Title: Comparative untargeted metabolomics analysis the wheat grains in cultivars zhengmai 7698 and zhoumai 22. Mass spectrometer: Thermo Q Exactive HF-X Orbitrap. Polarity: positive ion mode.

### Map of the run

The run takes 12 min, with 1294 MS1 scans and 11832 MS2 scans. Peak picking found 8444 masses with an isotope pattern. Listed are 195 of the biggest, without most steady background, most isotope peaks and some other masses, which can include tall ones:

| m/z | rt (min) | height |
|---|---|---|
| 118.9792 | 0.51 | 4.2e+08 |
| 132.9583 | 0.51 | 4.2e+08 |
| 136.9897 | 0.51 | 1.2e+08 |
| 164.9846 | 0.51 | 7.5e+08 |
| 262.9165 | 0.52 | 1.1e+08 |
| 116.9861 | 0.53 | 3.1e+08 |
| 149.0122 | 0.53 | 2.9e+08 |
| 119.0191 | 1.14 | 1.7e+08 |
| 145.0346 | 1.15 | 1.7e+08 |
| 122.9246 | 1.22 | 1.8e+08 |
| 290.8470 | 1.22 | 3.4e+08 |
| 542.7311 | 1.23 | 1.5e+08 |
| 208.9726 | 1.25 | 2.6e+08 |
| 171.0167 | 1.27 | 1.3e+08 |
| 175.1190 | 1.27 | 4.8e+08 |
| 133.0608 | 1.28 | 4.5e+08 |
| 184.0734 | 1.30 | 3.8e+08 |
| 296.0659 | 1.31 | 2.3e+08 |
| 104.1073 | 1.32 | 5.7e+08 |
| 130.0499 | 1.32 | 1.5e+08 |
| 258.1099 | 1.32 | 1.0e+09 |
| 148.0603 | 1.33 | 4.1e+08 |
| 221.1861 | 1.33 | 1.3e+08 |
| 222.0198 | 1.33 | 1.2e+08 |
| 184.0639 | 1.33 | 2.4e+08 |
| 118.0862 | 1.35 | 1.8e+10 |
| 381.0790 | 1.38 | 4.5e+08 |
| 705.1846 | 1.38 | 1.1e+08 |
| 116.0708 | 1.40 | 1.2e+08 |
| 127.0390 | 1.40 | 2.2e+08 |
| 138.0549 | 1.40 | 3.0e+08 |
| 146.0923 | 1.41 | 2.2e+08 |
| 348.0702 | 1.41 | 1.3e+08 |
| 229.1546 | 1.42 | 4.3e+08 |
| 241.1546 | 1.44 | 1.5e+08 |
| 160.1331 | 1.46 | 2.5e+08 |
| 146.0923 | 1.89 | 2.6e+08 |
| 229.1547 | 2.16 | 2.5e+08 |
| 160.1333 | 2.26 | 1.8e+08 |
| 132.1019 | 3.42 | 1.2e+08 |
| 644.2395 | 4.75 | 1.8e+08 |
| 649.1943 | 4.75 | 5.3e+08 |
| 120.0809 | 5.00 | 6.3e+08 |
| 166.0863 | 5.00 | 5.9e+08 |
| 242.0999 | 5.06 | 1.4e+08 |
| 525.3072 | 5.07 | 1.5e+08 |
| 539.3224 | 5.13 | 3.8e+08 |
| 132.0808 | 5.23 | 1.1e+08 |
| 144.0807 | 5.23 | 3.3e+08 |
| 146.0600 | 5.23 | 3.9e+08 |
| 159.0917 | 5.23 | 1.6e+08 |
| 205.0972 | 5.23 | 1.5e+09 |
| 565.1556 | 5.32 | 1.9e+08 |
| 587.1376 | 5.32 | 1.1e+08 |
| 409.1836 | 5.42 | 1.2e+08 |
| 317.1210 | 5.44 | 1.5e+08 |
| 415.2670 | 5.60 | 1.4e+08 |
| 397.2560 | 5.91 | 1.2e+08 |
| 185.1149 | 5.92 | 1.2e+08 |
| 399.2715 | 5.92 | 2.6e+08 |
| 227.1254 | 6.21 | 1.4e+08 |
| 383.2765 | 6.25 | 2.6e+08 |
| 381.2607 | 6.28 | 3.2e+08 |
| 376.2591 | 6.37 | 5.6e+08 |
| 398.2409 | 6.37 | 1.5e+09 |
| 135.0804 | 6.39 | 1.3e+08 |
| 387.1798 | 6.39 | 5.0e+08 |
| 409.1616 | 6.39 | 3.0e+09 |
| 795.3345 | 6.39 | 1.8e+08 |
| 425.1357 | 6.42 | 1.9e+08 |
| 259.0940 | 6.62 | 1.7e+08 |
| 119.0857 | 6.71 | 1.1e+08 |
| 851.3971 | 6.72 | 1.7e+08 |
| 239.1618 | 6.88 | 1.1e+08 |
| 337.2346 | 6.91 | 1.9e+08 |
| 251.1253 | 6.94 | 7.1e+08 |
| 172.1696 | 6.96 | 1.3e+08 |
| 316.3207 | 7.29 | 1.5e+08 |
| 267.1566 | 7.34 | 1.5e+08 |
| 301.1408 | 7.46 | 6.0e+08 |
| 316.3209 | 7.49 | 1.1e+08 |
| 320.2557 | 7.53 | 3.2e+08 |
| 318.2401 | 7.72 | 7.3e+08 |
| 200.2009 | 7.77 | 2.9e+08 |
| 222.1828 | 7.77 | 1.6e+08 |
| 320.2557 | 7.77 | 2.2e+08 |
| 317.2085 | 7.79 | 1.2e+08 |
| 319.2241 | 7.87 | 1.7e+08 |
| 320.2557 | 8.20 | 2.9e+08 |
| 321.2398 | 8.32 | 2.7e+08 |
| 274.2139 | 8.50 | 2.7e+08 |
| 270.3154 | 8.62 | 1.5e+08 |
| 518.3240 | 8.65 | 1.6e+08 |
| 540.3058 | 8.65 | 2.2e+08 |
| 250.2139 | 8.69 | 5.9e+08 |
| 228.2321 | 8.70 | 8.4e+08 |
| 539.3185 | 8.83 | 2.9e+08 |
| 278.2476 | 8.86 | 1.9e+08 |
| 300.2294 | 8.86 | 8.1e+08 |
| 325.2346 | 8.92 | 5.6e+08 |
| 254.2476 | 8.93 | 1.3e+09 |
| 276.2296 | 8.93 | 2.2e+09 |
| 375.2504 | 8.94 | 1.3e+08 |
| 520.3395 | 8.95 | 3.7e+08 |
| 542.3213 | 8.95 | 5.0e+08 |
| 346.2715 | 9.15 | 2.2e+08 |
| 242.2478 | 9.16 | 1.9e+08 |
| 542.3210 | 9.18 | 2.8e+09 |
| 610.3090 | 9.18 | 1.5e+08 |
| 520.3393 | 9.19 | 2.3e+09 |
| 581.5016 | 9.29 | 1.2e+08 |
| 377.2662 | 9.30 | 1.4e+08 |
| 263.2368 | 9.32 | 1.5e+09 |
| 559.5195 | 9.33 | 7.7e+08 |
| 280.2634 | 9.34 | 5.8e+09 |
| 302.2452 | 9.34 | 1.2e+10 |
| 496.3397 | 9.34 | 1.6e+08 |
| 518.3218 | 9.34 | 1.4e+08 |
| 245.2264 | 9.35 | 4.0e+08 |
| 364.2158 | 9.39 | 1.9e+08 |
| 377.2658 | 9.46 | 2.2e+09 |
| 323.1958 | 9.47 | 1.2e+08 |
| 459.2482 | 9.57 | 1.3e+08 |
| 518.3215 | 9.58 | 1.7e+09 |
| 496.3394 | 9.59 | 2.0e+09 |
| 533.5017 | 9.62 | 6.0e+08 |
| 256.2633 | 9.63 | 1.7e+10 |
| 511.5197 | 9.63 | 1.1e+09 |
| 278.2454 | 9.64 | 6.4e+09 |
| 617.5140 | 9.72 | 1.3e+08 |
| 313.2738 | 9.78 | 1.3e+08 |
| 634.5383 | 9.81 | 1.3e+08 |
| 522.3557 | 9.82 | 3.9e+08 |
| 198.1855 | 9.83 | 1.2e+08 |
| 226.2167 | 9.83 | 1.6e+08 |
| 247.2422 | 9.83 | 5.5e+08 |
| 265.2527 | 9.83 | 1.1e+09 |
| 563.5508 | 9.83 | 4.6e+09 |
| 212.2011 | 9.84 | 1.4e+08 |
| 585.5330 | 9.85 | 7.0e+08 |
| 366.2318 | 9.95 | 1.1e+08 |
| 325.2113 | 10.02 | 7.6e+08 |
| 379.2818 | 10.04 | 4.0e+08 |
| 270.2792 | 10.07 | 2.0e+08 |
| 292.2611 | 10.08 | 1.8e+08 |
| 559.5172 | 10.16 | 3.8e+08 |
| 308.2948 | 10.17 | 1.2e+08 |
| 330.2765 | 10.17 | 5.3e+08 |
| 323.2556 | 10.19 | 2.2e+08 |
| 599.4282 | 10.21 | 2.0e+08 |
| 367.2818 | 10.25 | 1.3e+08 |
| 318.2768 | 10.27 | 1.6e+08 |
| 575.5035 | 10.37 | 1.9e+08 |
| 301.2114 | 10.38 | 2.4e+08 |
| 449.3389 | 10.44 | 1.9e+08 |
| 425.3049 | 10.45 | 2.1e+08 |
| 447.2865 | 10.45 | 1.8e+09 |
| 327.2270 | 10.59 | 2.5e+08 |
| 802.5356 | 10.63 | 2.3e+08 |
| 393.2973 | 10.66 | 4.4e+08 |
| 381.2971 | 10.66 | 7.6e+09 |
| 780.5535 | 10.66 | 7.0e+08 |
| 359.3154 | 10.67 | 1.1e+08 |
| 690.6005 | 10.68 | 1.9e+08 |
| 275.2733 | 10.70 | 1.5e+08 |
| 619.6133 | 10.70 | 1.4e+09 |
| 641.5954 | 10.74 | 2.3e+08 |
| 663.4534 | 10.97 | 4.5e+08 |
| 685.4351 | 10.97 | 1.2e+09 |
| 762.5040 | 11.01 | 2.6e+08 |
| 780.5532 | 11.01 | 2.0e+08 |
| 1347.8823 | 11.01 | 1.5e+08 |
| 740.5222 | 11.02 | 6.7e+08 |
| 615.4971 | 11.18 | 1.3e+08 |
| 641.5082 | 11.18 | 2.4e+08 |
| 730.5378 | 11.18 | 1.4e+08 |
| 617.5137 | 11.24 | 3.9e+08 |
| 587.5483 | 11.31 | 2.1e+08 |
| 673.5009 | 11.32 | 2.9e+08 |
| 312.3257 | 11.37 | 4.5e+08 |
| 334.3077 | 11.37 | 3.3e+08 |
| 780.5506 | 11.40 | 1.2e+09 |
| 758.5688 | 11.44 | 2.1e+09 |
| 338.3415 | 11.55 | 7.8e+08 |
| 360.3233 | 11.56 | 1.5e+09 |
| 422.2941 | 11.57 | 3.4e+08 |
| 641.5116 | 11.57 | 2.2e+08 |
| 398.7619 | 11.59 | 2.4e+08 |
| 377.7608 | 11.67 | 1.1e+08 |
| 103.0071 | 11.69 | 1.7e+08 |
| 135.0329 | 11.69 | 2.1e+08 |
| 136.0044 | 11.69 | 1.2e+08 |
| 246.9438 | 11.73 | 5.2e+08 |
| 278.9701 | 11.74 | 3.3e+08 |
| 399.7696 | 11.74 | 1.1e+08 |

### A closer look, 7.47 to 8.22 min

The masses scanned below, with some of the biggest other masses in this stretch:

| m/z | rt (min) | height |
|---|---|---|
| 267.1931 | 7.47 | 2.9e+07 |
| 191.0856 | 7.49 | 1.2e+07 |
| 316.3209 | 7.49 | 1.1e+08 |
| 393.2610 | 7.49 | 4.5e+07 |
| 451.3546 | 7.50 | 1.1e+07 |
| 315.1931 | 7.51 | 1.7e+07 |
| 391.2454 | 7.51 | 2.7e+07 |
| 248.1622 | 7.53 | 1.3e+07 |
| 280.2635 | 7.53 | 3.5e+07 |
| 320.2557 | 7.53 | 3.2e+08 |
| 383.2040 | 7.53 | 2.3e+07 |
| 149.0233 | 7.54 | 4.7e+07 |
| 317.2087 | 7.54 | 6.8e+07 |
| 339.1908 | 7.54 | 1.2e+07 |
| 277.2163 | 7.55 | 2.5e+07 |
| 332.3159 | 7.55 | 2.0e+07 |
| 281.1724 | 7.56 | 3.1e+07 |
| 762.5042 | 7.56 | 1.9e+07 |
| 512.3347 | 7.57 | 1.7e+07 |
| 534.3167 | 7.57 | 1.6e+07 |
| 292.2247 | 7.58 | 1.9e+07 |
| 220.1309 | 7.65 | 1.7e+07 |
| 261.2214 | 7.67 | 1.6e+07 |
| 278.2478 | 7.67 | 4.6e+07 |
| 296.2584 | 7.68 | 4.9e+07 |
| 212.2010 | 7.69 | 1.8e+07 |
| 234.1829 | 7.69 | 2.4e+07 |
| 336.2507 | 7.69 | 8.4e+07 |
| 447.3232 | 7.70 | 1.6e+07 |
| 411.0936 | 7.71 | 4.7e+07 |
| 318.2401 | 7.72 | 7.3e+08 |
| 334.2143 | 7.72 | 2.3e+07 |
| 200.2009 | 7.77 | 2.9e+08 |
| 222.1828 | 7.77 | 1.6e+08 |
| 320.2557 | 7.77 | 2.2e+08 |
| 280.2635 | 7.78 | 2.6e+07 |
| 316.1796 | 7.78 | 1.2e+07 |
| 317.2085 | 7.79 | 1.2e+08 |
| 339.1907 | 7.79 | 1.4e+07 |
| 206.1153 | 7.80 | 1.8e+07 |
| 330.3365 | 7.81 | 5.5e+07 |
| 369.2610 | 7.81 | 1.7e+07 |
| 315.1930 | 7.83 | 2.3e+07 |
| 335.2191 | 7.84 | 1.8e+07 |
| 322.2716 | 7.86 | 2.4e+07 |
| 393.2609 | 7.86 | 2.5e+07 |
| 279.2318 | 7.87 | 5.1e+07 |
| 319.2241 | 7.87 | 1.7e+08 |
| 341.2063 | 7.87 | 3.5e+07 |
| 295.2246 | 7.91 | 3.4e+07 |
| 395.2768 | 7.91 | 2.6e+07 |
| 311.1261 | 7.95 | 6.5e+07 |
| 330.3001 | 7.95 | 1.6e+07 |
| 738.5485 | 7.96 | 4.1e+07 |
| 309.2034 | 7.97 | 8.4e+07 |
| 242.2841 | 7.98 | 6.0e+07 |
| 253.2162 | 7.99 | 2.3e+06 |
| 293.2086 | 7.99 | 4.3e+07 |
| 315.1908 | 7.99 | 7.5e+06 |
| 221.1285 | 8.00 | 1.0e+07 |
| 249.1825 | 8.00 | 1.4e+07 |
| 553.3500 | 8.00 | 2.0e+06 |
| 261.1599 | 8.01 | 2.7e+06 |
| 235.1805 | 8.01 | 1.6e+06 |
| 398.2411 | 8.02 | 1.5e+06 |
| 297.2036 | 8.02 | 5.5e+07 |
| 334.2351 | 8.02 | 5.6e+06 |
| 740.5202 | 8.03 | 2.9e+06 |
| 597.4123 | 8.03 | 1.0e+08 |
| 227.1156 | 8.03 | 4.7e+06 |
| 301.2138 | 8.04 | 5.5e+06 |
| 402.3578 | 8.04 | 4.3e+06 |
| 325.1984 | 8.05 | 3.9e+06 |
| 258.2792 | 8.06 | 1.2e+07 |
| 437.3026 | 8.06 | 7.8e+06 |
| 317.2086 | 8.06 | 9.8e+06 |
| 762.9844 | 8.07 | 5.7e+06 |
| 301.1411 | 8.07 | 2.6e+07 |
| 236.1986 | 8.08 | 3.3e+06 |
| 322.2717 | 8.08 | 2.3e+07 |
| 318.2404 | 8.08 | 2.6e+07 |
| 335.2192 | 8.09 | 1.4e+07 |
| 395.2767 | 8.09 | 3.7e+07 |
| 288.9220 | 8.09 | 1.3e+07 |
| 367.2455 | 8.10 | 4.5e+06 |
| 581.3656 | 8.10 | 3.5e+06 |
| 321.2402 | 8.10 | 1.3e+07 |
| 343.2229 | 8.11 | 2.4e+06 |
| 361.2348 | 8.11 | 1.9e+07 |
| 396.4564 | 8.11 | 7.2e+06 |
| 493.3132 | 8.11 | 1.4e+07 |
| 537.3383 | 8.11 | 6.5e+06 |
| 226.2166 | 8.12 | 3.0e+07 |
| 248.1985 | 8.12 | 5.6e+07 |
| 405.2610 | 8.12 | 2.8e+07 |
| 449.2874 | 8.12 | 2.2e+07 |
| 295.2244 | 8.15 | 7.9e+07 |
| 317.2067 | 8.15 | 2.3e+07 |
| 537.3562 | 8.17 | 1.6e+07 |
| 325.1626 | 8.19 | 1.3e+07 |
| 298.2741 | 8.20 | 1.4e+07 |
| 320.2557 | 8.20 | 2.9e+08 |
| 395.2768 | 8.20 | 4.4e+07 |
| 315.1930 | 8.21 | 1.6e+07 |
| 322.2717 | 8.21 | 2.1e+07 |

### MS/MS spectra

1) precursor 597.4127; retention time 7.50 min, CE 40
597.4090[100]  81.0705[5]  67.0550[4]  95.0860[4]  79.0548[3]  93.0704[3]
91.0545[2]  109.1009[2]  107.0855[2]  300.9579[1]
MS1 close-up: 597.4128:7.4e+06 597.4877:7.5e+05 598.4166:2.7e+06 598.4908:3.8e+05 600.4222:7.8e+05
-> Small ions: 109.1009 C8H13+, 107.0855 C8H11+, 95.0860 C7H11+, 93.0704 C7H9+, 91.0545 C7H7+, 81.0705 C6H9+, 79.0548 C6H7+, 67.0550 C5H7+. Possible markers: 91.0545 (benzyl or tropylium). No confident formula. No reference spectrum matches.

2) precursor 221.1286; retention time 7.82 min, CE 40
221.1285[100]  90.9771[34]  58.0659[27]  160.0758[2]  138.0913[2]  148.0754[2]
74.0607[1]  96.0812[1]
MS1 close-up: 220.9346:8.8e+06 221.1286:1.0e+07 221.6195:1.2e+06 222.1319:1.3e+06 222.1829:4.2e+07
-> Composition C12H17N2O2+; not identified further. The spectrum may be mixed.

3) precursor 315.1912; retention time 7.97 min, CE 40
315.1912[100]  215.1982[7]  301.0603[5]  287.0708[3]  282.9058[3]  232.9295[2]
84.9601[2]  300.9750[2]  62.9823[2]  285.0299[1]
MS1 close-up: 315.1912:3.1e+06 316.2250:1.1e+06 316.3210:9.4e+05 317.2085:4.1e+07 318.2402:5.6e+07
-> No confident formula. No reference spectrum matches.

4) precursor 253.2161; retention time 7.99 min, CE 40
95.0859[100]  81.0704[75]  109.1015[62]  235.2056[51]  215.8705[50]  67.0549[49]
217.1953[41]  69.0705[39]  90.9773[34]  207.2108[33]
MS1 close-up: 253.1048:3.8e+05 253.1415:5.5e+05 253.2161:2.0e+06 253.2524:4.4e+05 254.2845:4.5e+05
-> Composition C16H29O2+; not identified further.
Peaks: 67.0549: C5H7+ | 69.0705: C5H9+ | 81.0704: C6H9+ | 95.0859: C7H11+ | 109.1015: C8H13+ | 207.2108: C15H27+ loss of CH2O2 | 217.1953: C16H25+ loss of 2 H2O | 235.2056: C16H27O+ loss of H2O

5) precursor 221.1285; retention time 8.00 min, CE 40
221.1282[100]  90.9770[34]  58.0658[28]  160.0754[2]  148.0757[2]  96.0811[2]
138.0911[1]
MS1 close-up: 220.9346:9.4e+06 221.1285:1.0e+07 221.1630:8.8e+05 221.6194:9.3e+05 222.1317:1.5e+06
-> Composition C12H17N2O2+; not identified further. The spectrum may be mixed.

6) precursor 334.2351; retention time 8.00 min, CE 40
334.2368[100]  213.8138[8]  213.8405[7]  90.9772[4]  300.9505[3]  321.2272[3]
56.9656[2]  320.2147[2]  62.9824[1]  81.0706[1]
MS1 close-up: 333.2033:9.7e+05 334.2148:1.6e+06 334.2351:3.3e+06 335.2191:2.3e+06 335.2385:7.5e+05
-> Small ions: 81.0706 C6H9+. No confident formula. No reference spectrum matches.

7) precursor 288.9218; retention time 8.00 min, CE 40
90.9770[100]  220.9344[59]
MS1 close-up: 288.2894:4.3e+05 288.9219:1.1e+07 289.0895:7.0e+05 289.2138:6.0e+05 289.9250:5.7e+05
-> Reads as inorganic or metal-containing ion.

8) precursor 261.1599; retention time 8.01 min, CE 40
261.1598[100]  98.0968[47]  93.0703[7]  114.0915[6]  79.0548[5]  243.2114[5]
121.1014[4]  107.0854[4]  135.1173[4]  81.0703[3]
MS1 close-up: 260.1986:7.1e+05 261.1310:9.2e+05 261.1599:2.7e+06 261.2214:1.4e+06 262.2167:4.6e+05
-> Ion C15H21N2O2+, likely [M+H]+ of C15H20N2O2; structure open. The spectrum may be mixed.
Peaks: 79.0548: C6H7+ | 81.0703: C6H9+ | 93.0703: C7H9+ | 98.0968: C6H12N+ | 107.0854: C8H11+ | 114.0915: C6H12NO+ | 121.1014: C9H13+ | 135.1173: C10H15+ | 261.1598: C15H21N2O2+ (precursor)

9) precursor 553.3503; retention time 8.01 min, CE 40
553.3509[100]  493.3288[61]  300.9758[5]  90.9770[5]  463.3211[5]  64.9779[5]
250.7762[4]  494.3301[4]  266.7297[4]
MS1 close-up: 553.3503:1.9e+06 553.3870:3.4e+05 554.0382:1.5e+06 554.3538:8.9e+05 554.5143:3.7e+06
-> Ion C32H50NaO6+, likely [M+Na]+ of C32H50O6; structure open.
Peaks: 493.3288: C30H46NaO4+ loss of C2H4O2 | 553.3509: C32H50NaO6+ (precursor)

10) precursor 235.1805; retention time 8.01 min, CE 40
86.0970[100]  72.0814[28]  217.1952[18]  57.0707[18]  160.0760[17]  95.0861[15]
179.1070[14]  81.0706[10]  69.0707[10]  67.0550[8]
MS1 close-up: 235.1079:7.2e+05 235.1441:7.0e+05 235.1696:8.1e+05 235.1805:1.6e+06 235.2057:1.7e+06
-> Tentative formulas, best first: C14H23N2O+ 0.61. The first would be C14H22N2O as [M+H]+. Assuming C14H23N2O+: fragment formulas: 95.0861 C7H11+, 86.0970 C5H12N+, 81.0706 C6H9+, 72.0814 C4H10N+, 69.0707 C5H9+, 67.0550 C5H7+, 57.0707 C4H9+. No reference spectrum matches. The spectrum may be mixed.

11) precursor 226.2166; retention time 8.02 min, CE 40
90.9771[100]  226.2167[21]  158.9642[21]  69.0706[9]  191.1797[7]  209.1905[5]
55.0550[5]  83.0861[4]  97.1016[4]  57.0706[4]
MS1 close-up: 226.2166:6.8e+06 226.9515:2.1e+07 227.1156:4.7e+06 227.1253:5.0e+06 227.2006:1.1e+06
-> Composition C14H28NO+; not identified further. Much of the strong signal is not assigned to this ion. The spectrum may be mixed.

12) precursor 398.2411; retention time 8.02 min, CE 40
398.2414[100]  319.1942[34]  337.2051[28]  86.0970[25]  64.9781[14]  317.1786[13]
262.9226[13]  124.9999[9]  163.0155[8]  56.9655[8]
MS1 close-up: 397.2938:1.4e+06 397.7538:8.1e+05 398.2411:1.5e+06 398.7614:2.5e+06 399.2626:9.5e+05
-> Small ions: 86.0970 C5H12N+. No confident formula. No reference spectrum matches. The spectrum may be mixed.

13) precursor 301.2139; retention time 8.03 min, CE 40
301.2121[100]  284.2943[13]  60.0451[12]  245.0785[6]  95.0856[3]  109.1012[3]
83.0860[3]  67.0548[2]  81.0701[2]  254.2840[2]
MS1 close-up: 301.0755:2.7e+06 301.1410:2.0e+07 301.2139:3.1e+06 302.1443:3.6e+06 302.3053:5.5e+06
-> Composition C18H30NaO2+; not identified further. Another ion of the same compound would help confirm this. The spectrum may be mixed.

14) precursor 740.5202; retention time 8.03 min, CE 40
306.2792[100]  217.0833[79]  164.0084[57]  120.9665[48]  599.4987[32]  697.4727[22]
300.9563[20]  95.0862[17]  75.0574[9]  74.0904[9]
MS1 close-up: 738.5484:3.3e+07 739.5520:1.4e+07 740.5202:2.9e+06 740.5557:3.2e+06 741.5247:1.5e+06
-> Likely the lipid PE 34:1 (C39H76NO8P, [M+Na]+). The spectrum may be mixed.
Peaks: 95.0862: C7H11+ | 164.0084: C2H8NNaO4P+ | 306.2792: C20H36NO+

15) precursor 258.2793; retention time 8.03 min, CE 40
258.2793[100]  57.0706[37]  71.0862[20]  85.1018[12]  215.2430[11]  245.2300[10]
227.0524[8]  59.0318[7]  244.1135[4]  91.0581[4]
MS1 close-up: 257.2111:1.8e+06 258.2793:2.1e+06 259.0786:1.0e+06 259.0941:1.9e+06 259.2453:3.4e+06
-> Composition C16H36NO+; not identified further.
Peaks: 57.0706: C4H9+ | 71.0862: C5H11+ | 85.1018: C6H13+ | 258.2793: C16H36NO+ (precursor)

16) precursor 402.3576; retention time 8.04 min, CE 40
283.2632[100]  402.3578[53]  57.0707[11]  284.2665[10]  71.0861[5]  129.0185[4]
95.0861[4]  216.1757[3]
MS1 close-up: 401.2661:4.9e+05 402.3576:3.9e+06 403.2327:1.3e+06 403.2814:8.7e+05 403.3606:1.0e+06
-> Composition C23H48NO4+; not identified further.
Peaks: 57.0707: C4H9+ | 71.0861: C5H11+ | 283.2632: C18H35O2+ | 402.3578: C23H48NO4+ (precursor)
Candidates for C23H48NO4 [M]+, with the chance of each: 2-hexadecanoyloxyethyl-bis(2-hydroxyethyl)-methylazanium, CCCCCCCCCCCCCCCC(=O)OCC[N+](C)(CCO)CCO 37% | other 63%

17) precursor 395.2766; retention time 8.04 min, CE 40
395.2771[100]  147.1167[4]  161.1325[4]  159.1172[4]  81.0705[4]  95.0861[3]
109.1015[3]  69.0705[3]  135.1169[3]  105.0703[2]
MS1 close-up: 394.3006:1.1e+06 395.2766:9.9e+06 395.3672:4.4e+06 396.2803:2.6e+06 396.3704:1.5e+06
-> Small ions: 161.1325 C12H17+, 159.1172 C12H15+, 147.1167 C11H15+, 135.1169 C10H15+, 109.1015 C8H13+, 105.0703 C8H9+, 95.0861 C7H11+, 81.0705 C6H9+, 69.0705 C5H9+. Tentative formulas, best first: C27H39S+ 0.20; C21H40NaO5+ 0.08. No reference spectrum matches.

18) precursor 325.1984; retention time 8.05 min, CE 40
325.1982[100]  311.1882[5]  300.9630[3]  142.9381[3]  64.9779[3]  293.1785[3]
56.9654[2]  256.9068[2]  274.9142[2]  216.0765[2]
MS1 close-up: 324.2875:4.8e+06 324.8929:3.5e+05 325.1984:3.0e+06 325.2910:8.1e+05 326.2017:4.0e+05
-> Best ion formula, uncertain: C16H30NaO5+. Another ion of the same compound would help confirm this.

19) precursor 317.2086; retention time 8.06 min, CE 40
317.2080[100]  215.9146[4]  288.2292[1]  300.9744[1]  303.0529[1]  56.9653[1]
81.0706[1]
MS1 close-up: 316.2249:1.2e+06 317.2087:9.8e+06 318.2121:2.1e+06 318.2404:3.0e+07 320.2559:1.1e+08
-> Composition C18H30NaO3+; not identified further. Another ion of the same compound would help confirm this.

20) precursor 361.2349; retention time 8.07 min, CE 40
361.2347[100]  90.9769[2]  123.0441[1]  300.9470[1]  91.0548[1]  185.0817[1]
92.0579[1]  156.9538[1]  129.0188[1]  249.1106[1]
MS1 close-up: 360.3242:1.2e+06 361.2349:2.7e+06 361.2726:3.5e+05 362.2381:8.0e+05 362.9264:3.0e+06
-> Best ion formula, uncertain: C20H34NaO4+. This scan alone may not settle the call.

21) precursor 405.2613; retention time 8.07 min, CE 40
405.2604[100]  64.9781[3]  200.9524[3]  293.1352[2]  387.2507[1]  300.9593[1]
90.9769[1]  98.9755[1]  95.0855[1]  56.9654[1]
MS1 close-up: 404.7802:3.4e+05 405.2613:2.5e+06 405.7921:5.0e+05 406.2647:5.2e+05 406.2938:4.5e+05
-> Composition C22H38NaO5+; not identified further. This scan alone may not settle the call.

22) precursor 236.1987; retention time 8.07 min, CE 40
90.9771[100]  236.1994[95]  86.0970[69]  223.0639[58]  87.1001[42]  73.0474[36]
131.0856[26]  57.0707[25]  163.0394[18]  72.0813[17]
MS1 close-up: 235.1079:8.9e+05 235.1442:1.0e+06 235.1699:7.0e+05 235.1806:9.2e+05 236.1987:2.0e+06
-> Composition C13H27NNaO+; not identified further. Another ion of the same compound would help confirm this.

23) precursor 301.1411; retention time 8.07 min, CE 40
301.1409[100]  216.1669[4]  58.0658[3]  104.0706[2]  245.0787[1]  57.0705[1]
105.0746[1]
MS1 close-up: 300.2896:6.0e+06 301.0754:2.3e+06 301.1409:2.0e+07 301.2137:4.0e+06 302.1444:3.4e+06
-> Composition C16H22NaO4+; not identified further. This scan alone may not settle the call.

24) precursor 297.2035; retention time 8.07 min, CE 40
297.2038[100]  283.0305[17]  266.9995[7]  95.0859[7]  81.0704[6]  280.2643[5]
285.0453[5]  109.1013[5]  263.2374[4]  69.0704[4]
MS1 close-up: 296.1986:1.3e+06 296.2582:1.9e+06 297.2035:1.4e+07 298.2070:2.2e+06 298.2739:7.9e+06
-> Ion C15H30NaO4+, likely [M+Na]+ of C15H30O4; structure open.

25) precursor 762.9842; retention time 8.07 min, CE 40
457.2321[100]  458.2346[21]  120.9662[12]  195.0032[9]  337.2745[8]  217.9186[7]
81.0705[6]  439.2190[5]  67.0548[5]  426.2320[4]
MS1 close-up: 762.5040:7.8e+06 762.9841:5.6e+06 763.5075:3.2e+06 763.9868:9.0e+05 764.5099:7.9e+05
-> Small ions: 81.0705 C6H9+, 67.0548 C5H7+. No confident formula. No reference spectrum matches. The spectrum may be mixed.

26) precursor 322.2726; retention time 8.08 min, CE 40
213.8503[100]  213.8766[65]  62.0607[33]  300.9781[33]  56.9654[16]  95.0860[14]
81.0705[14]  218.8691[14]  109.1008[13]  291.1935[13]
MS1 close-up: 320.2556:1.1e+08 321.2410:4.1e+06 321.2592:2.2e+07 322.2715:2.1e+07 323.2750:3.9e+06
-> Small ions: 109.1008 C8H13+, 95.0860 C7H11+, 81.0705 C6H9+, 62.0607 C2H8NO+. No confident formula. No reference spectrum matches.

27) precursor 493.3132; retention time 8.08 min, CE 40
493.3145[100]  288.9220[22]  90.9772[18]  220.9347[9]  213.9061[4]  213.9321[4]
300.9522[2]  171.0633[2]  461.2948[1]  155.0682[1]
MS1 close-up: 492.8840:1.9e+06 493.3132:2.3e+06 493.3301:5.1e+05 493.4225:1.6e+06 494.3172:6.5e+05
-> Best ion formula, uncertain: C26H46NaO7+. The spectrum may be mixed.

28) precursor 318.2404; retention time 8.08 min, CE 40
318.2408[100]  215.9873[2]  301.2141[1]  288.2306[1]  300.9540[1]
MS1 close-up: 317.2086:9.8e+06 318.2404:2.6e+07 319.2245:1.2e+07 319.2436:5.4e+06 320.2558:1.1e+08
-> Best ion formula, uncertain: C18H33NNaO2+. Another ion of the same compound would help confirm this.

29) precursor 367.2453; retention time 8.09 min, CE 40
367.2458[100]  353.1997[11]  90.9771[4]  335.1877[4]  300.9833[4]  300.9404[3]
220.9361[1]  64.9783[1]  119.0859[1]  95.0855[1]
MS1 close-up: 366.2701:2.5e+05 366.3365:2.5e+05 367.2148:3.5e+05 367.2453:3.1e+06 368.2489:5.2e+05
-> Small ions: 119.0859 C9H11+, 95.0855 C7H11+. No confident formula. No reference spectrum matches.

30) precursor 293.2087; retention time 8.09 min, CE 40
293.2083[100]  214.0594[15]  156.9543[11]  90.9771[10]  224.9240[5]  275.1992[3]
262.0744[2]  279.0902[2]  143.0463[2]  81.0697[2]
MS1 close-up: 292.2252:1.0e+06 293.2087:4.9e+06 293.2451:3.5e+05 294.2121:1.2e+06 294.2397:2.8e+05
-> Precursor loses H2O to 275.1992. Small ions: 81.0697 C6H9+. No confident formula. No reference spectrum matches.

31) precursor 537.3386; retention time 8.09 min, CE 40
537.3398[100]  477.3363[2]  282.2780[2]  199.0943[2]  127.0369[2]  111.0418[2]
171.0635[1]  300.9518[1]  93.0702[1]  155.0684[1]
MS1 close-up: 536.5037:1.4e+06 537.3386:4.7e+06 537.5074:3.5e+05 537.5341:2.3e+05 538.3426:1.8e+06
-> Ion C28H50NaO8+, likely [M+Na]+ of C28H50O8; structure open.
Peaks: 93.0702: C7H9+ | 111.0418: C4H8NaO2+ | 127.0369: C4H8NaO3+ | 155.0684: C6H12NaO3+ | 171.0635: C6H12NaO4+ | 199.0943: C8H16NaO4+ | 537.3398: C28H50NaO8+ (precursor)
Candidates for C28H50O8 [M+Na]+, with the chance of each: CC(C)(C)CC(C)(C)c1ccc(OCCOCCOCCOCCOCCOCCOCCO)cc1 49% | CCCCCC(C)(C)c1ccc(OCCOCCOCCOCCOCCOCCOCCO)cc1 5% | other 46%

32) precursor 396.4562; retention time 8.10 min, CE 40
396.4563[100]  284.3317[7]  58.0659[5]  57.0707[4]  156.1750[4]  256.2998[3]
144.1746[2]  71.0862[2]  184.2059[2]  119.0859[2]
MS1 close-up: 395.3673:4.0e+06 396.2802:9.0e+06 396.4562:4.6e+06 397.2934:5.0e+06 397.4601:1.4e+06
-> Ion C27H58N+, likely [M]+ of C27H58N; structure open. Likely class: Organonitrogen compounds.
Peaks: 57.0707: C4H9+ | 58.0659: C3H8N+ | 71.0862: C5H11+ | 144.1746: C9H22N+ | 156.1750: C10H22N+ | 184.2059: C12H26N+ | 256.2998: C17H38N+ | 284.3317: C19H42N+ | 396.4563: C27H58N+ (precursor)
Candidates for C27H58N [M]+, with the chance of each: decyl-methyl-dioctylazanium, CCCCCCCCCC[N+](C)(CCCCCCCC)CCCCCCCC 44% | other 56%

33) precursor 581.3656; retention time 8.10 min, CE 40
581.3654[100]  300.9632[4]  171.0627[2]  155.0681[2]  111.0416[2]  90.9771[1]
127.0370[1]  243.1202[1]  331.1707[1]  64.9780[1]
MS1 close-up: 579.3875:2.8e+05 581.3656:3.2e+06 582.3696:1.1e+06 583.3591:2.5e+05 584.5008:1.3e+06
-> Composition C30H54NaO9+; not identified further.

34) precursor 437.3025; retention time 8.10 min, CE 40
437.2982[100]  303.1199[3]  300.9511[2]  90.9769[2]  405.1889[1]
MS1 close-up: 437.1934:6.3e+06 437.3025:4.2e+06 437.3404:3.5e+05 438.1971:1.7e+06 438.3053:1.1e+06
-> Composition C27H42NaO3+; not identified further. Another ion of the same compound would help confirm this. The spectrum may be mixed.

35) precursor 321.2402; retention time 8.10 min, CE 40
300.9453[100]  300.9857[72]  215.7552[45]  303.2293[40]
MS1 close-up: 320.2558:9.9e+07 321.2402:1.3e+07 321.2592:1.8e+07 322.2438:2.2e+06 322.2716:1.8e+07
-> Best ion formula, uncertain: C18H34NaO3+. Possibly formed in the source. The spectrum may be mixed.

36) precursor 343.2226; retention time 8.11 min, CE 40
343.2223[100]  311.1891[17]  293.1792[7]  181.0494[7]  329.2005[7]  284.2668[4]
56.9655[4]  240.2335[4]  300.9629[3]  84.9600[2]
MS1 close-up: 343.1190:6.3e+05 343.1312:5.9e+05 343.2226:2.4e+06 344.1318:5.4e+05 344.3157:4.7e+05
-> No confident formula. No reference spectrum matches.

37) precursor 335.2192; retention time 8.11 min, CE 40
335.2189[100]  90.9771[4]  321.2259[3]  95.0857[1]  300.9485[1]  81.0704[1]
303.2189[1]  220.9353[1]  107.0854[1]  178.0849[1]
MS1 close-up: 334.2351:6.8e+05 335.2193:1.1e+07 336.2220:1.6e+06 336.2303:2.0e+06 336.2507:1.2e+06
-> Small ions: 107.0854 C8H11+, 95.0857 C7H11+, 81.0704 C6H9+. No confident formula. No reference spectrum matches.

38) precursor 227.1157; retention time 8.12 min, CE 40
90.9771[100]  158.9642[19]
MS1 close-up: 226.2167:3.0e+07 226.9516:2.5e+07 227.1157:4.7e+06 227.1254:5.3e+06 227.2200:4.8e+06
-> Composition C12H16N2NaO+; not identified further. Another ion of the same compound would help confirm this. Much of the strong signal is not assigned to this ion. The spectrum may be mixed.

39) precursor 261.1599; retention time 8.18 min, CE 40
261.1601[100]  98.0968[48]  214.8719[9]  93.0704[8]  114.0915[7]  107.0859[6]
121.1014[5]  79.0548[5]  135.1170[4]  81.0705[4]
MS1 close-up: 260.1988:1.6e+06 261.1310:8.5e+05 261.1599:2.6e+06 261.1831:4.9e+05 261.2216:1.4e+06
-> Ion C15H21N2O2+, likely [M+H]+ of C15H20N2O2; structure open. The spectrum may be mixed.
Peaks: 79.0548: C6H7+ | 81.0705: C6H9+ | 93.0704: C7H9+ | 98.0968: C6H12N+ | 107.0859: C8H11+ | 114.0915: C6H12NO+ | 121.1014: C9H13+ | 135.1170: C10H15+ | 261.1601: C15H21N2O2+ (precursor)

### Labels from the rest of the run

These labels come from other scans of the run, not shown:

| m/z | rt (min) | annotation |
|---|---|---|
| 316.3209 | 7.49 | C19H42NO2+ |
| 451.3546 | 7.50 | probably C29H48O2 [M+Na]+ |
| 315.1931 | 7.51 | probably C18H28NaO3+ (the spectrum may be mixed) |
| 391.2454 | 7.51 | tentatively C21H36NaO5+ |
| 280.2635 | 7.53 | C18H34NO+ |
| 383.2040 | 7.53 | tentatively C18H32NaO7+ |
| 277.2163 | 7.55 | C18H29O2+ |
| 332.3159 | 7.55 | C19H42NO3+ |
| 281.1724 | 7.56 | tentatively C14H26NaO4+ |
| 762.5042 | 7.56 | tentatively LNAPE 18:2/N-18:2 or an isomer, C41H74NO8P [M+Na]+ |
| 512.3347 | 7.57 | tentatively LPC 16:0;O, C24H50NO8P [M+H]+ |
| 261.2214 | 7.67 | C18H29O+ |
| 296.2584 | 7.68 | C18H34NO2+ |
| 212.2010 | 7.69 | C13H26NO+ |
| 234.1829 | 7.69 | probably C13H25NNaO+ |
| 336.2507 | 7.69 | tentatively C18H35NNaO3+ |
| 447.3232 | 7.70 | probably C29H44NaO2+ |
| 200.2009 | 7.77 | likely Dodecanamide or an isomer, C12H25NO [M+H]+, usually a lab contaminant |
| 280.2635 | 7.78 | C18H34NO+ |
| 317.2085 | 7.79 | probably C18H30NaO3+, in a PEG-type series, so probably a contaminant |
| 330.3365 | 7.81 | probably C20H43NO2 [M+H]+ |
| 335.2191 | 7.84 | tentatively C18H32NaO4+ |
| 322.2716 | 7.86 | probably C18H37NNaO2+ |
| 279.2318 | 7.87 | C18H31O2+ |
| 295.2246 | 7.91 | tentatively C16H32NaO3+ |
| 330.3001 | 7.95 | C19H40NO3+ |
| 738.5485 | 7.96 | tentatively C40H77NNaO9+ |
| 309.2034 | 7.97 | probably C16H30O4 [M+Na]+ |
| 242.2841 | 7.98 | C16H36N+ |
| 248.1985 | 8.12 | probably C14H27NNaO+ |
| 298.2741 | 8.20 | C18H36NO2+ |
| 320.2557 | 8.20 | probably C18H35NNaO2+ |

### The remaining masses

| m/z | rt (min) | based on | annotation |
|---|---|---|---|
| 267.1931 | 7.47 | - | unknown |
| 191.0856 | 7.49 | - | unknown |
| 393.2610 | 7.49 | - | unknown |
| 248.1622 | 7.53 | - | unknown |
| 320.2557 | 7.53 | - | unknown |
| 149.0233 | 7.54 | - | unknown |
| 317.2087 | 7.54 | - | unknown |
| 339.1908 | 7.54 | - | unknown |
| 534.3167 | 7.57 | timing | probably [M+Na]+ of the molecule that gives 512.3347 (tentatively LPC 16:0;O) |
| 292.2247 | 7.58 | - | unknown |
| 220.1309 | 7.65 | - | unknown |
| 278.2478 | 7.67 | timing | probably [M+H-H2O]+ of the molecule that gives 296.2584 (C18H33NO2) |
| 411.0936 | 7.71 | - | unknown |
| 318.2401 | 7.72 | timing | probably [M+Na]+ of the molecule that gives 296.2584 (C18H33NO2) |
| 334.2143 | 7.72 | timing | probably [M+K]+ of the molecule that gives 296.2584 (C18H33NO2) |
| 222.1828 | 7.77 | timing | probably [M+Na]+ of the molecule that gives 200.2009 (likely Dodecanamide or an isomer), usually a lab contaminant |
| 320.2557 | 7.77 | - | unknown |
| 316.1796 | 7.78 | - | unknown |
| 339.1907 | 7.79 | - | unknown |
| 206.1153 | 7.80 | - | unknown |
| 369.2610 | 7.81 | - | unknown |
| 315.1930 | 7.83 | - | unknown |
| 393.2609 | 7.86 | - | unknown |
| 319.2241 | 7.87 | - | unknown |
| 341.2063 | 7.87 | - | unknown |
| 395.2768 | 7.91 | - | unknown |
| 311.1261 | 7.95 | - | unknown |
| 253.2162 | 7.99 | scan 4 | C16H29O2+ |
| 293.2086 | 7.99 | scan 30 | unknown |
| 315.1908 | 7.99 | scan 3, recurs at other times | unknown (perhaps background, or a peak's tail) |
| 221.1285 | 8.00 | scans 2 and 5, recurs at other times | probably C12H17N2O2+ (the spectrum may be mixed) (perhaps background, or a peak's tail) |
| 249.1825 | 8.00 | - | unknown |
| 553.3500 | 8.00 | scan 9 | probably C32H50O6 [M+Na]+ |
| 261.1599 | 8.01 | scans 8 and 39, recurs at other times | probably C15H20N2O2 [M+H]+ (the spectrum may be mixed) (perhaps background, or a peak's tail) |
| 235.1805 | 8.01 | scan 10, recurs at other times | unknown (perhaps background, or a peak's tail) |
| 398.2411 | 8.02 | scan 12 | unknown |
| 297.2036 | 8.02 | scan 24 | probably C15H30O4 [M+Na]+ |
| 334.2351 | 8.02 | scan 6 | unknown |
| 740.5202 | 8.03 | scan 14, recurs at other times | likely PE 34:1, C39H76NO8P [M+Na]+ (the spectrum may be mixed) (perhaps background, or a peak's tail) |
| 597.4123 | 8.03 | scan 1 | unknown |
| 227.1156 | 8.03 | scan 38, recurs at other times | probably C12H16N2NaO+ (the spectrum may be mixed) (perhaps background, or a peak's tail) |
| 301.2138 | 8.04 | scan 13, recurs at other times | probably C18H30NaO2+ (the spectrum may be mixed) (perhaps background, or a peak's tail) |
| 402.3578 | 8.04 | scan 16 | C23H48NO4+ |
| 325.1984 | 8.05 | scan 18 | tentatively C16H30NaO5+ |
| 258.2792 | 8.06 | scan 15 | C16H36NO+ |
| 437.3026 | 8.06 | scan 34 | probably C27H42NaO3+ (the spectrum may be mixed) |
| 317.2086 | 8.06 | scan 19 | probably C18H30NaO3+ |
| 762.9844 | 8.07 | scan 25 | unknown |
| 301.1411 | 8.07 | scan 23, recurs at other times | probably C16H22NaO4+ (perhaps background, or a peak's tail) |
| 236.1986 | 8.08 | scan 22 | probably C13H27NNaO+ |
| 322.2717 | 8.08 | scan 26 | unknown |
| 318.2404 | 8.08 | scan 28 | tentatively C18H33NNaO2+ |
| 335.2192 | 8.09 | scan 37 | unknown |
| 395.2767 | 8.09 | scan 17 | unknown |
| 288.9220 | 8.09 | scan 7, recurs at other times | probably an inorganic or metal-containing ion (perhaps background, or a peak's tail) |
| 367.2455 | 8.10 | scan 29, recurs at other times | unknown (perhaps background, or a peak's tail) |
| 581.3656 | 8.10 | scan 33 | probably C30H54NaO9+ |
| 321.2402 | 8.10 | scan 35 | tentatively C18H34NaO3+ (the spectrum may be mixed) |
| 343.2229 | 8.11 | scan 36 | unknown |
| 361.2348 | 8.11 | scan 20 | tentatively C20H34NaO4+, in a PEG-type series, so probably a contaminant |
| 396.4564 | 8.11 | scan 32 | probably C27H58N [M]+ |
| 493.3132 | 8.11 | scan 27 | tentatively C26H46NaO7+ (the spectrum may be mixed), in a PEG-type series, so probably a contaminant |
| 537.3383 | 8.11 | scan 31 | probably C28H50O8 [M+Na]+ |
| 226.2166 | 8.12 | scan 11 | probably C14H28NO+ (the spectrum may be mixed) |
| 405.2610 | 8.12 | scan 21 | probably C22H38NaO5+, in a PEG-type series, so probably a contaminant |
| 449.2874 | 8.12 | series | likely an ethoxylated polymer, in a series 44.026 Da apart in neutral mass |
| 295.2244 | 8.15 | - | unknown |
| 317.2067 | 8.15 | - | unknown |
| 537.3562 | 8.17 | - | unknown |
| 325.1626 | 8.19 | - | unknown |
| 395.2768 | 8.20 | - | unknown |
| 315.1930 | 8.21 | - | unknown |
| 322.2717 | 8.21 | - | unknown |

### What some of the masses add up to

- At 7.57 min, 2 masses probably come from one molecule, tentatively LPC 16:0;O (C24H50NO8P): 512.3347 [M+H]+ and 534.3167 [M+Na]+.
- At 7.68 min, 4 masses probably come from one molecule, C18H33NO2: 296.2584 [M+H]+, 318.2401 [M+Na]+, 334.2143 [M+K]+ and 278.2478 [M+H-H2O]+.
- At 7.77 min, 2 masses probably come from one molecule, likely Dodecanamide or an isomer (C12H25NO), usually a lab contaminant: 200.2009 [M+H]+ and 222.1828 [M+Na]+.